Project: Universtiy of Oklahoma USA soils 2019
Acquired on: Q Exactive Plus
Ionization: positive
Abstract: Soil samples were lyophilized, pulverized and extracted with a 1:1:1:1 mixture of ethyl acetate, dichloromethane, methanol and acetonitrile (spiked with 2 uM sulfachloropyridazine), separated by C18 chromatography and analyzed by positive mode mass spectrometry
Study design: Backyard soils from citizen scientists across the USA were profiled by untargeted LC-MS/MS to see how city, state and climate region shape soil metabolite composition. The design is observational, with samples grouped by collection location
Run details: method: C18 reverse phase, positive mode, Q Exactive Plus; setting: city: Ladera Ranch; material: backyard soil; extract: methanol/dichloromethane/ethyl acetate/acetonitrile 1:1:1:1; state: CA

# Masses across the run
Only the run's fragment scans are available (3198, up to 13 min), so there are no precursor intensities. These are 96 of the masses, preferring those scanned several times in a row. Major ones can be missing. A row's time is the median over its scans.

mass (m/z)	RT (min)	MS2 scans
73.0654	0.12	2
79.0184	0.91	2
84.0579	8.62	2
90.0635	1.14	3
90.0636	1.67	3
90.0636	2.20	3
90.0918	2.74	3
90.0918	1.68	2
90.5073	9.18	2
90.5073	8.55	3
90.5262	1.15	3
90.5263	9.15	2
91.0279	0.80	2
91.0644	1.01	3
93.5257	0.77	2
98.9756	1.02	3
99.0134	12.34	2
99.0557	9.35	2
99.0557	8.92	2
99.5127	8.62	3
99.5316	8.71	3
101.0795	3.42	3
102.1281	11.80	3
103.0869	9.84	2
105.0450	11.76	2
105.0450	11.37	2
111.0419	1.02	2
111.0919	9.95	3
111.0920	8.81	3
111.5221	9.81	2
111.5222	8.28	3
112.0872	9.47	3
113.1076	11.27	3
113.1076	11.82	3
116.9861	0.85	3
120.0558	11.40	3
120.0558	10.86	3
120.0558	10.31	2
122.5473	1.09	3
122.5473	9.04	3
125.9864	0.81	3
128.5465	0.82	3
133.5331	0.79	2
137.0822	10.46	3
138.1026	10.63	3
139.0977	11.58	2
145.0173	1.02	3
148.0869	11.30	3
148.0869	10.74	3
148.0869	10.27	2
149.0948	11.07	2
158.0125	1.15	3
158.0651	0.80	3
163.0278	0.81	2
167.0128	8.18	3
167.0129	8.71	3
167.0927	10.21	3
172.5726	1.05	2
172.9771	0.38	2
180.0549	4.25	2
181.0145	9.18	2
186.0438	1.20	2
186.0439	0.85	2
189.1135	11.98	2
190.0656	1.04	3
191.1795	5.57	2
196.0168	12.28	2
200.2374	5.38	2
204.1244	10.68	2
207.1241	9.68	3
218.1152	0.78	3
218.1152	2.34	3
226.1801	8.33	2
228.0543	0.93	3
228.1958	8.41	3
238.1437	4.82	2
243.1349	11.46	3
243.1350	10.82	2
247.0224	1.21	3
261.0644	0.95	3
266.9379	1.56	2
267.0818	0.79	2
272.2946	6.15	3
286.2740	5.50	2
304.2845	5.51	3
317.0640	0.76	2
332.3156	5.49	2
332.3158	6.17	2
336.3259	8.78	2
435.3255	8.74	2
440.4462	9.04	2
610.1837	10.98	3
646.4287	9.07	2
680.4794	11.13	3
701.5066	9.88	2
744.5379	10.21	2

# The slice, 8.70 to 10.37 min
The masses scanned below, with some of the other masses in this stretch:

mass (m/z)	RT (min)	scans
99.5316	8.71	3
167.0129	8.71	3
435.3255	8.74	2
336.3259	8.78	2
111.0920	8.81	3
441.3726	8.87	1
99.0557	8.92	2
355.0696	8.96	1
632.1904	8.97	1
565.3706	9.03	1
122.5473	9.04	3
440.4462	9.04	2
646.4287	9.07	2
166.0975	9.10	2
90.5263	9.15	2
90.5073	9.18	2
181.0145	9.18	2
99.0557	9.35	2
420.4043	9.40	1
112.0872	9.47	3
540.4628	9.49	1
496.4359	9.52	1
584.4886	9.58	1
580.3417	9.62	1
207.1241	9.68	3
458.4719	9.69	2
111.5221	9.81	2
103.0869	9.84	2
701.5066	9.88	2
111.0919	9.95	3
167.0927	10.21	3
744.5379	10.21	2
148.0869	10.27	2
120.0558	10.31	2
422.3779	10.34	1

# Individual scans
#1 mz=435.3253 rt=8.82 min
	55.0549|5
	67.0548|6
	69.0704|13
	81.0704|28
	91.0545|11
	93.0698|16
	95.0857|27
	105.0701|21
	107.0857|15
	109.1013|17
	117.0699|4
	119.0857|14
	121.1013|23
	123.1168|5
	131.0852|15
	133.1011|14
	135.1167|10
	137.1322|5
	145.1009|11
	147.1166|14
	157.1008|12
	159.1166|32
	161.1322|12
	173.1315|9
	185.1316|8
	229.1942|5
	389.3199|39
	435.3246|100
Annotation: The ion is C30H43O2+. Class: Prenol lipids.
Assigned peaks:
- 55.0549: C4H7+
- 67.0548: C5H7+
- 69.0704: C5H9+
- 81.0704: C6H9+
- 91.0545: C7H7+
- 93.0698: C7H9+
- 95.0857: C7H11+
- 105.0701: C8H9+
- 107.0857: C8H11+
- 109.1013: C8H13+
- 117.0699: C9H9+
- 119.0857: C9H11+
- 121.1013: C9H13+
- 123.1168: C9H15+
- 131.0852: C10H11+
- 133.1011: C10H13+
- 135.1167: C10H15+
- 137.1322: C10H17+
- 145.1009: C11H13+
- 147.1166: C11H15+
- 157.1008: C12H13+
- 159.1166: C12H15+
- 161.1322: C12H17+
- 229.1942: C17H25+
- 389.3199: C29H41+
- 435.3246: C30H43O2+ (precursor)

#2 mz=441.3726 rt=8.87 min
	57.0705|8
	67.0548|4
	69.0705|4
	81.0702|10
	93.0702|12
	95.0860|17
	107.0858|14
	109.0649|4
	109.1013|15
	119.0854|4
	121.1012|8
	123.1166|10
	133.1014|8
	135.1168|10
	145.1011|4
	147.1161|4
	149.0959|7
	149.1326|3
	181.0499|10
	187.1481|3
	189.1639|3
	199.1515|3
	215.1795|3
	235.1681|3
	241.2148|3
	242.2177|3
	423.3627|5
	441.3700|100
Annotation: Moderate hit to 11-oxo-alpha-amyrin, CC1CCC2(C)CCC3(C)C(=CC(=O)C4C5(C)CCC(O)C(C)(C)C5CCC43C)C2C1C; C30H48O2 as [M+H]+. The formula is firmer than the structure.
Assigned peaks:
- 57.0705: C4H9+
- 67.0548: C5H7+
- 69.0705: C5H9+
- 81.0702: C6H9+
- 93.0702: C7H9+
- 95.0860: C7H11+
- 107.0858: C8H11+
- 109.0649: C7H9O+
- 109.1013: C8H13+
- 119.0854: C9H11+
- 121.1012: C9H13+
- 123.1166: C9H15+
- 133.1014: C10H13+
- 135.1168: C10H15+
- 145.1011: C11H13+
- 149.0959: C10H13O+
- 149.1326: C11H17+
- 187.1481: C14H19+
- 189.1639: C14H21+
- 441.3700: C30H49O2+ (precursor)

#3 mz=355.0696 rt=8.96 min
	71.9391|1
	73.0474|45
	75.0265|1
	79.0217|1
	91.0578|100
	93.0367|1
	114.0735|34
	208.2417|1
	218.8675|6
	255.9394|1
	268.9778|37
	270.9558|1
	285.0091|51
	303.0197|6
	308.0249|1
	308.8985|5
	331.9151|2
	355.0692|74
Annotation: Reads as siloxane background ion.

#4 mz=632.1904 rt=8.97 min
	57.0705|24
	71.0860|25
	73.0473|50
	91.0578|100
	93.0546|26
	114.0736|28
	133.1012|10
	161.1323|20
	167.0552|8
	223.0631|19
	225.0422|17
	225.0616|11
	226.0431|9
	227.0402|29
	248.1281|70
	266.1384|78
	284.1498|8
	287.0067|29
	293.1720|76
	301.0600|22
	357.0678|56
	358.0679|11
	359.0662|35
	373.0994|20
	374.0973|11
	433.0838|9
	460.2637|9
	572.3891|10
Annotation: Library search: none. No formula scored well. Fragments with one fitting formula: 161.1323 C12H17+, 133.1012 C10H13+, 93.0546 C3H9O3+, 71.0860 C5H11+, 57.0705 C4H9+.

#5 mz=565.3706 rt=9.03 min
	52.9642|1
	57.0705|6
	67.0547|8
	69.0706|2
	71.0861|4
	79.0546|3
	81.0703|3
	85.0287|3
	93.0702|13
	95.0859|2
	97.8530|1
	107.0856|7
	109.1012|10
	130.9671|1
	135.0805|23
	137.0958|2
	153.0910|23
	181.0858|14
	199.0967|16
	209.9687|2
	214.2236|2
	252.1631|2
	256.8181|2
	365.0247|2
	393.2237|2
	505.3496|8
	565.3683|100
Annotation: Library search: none. Ranked ion formulas (unconfirmed): C27H53N2O10+, score 0.15. Losses from the precursor: C2H4O2 to 505.3496. Fragments with one fitting formula: 109.1012 C8H13+, 107.0856 C8H11+, 95.0859 C7H11+, 93.0702 C7H9+, 85.0287 C4H5O2+, 81.0703 C6H9+, 79.0546 C6H7+, 71.0861 C5H11+, 69.0706 C5H9+, 67.0547 C5H7+, 57.0705 C4H9+.

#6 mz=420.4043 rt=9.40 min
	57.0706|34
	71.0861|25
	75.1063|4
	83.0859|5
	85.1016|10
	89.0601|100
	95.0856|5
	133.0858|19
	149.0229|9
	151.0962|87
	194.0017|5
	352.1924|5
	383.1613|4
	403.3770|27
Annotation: Ion C24H54NO4+, likely [M+NH4]+ of C24H50O4; structure open.
Assigned peaks:
- 57.0706: C4H9+
- 71.0861: C5H11+
- 83.0859: C6H11+
- 85.1016: C6H13+
- 95.0856: C7H11+
- 151.0962: C6H15O4+
- 403.3770: C24H51O4+
Ranked candidates for C24H50O4 [M+NH4]+:
- 46% 2-[2-(2-octadecoxyethoxy)ethoxy]ethanol, CCCCCCCCCCCCCCCCCCOCCOCCOCCO
- 6% CC(C)CCCCCCCCCCCCCCCOCCOCCOCCO (in silico)
- 48% other

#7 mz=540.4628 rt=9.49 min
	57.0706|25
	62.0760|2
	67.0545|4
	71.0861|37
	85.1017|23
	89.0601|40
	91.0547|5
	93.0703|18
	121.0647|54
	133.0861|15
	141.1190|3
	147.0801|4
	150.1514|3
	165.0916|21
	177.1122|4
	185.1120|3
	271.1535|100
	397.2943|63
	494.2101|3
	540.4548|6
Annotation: Ion C32H62NO5+, likely [M+NH4]+ of C32H58O5; structure open.
Assigned peaks:
- 57.0706: C4H9+
- 71.0861: C5H11+
- 85.1017: C6H13+
- 91.0547: C7H7+
- 93.0703: C7H9+
- 121.0647: C8H9O+
- 165.0916: C10H13O2+
- 271.1535: C14H23O5+
- 397.2943: C23H41O5+

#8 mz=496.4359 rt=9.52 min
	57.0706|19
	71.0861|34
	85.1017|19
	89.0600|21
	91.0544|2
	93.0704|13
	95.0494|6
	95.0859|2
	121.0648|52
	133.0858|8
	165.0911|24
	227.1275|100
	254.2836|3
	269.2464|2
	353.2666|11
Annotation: Best formula C30H57NO4 as [M+H]+; not identified further.
Assigned peaks:
- 57.0706: C4H9+
- 71.0861: C5H11+
- 85.1017: C6H13+
- 93.0704: C7H9+
- 95.0494: C6H7O+
- 121.0648: C8H9O+
- 165.0911: C10H13O2+
- 227.1275: C12H19O4+

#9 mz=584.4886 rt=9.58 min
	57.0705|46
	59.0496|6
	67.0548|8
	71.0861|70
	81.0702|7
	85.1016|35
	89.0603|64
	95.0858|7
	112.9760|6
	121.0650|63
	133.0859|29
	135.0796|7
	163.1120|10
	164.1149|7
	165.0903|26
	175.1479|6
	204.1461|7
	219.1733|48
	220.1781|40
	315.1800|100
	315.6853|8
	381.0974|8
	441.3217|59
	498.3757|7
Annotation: Ion C34H66NO6+, likely [M+NH4]+ of C34H62O6; structure open.
Assigned peaks:
- 57.0705: C4H9+
- 59.0496: C3H7O+
- 67.0548: C5H7+
- 71.0861: C5H11+
- 81.0702: C6H9+
- 85.1016: C6H13+
- 95.0858: C7H11+
- 121.0650: C8H9O+
- 163.1120: C11H15O+
- 175.1479: C13H19+
- 315.1800: C16H27O6+
- 441.3217: C25H45O6+

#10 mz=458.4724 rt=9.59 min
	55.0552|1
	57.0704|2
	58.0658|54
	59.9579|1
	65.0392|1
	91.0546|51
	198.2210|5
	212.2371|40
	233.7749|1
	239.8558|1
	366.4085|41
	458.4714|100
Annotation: The ion is C32H60N+.
Assigned peaks:
- 58.0658: C3H8N+
- 91.0546: C7H7+
- 198.2210: C13H28N+
- 212.2371: C14H30N+
- 366.4085: C25H52N+
- 458.4714: C32H60N+ (precursor)

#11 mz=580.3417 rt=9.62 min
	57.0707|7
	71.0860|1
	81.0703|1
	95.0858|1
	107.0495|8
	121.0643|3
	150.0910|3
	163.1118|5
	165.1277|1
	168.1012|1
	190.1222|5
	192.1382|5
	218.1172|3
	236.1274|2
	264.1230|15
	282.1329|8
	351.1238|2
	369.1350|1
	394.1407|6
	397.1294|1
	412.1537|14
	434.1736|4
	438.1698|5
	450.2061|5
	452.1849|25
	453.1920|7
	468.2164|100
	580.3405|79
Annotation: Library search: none. Ranked ion formulas (unconfirmed): C31H51NO7P+, score 0.23. Fragments with one fitting formula: 107.0495 C7H7O+, 57.0707 C4H9+.

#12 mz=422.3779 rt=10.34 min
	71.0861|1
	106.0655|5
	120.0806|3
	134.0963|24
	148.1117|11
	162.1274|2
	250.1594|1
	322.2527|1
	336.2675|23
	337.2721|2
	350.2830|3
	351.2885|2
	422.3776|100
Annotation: The ion is C30H48N+.
Assigned peaks:
- 106.0655: C7H8N+
- 120.0806: C8H10N+
- 134.0963: C9H12N+
- 148.1117: C10H14N+
- 162.1274: C11H16N+
- 336.2675: C24H34N+
- 350.2830: C25H36N+
- 422.3776: C30H48N+ (precursor)

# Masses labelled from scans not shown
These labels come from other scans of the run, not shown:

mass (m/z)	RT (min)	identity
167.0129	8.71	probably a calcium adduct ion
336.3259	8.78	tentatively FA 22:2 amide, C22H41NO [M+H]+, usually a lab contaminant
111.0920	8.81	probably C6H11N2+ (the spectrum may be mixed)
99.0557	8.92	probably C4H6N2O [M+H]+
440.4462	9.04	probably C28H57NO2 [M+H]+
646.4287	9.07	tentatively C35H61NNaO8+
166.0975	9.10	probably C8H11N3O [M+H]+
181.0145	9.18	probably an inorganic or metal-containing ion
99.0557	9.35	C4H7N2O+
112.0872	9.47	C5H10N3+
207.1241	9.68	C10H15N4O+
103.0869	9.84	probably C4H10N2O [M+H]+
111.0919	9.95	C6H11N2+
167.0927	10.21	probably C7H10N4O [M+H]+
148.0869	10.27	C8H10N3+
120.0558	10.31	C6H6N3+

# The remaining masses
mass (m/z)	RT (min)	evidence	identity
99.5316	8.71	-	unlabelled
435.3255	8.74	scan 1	C30H43O2+
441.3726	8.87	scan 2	tentatively 11-oxo-alpha-amyrin or an isomer, C30H48O2 [M+H]+
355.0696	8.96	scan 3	probably a siloxane background ion
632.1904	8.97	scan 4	unlabelled
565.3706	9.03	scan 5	unlabelled
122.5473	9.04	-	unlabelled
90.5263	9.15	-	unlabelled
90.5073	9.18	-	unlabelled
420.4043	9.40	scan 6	probably C24H50O4 [M+NH4]+
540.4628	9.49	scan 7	probably C32H58O5 [M+NH4]+
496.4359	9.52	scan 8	probably C30H57NO4 [M+H]+
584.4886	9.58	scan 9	probably C34H62O6 [M+NH4]+
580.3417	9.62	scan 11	unlabelled
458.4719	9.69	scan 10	C32H60N+
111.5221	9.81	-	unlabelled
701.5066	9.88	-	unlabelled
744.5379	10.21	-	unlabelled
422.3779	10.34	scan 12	C30H48N+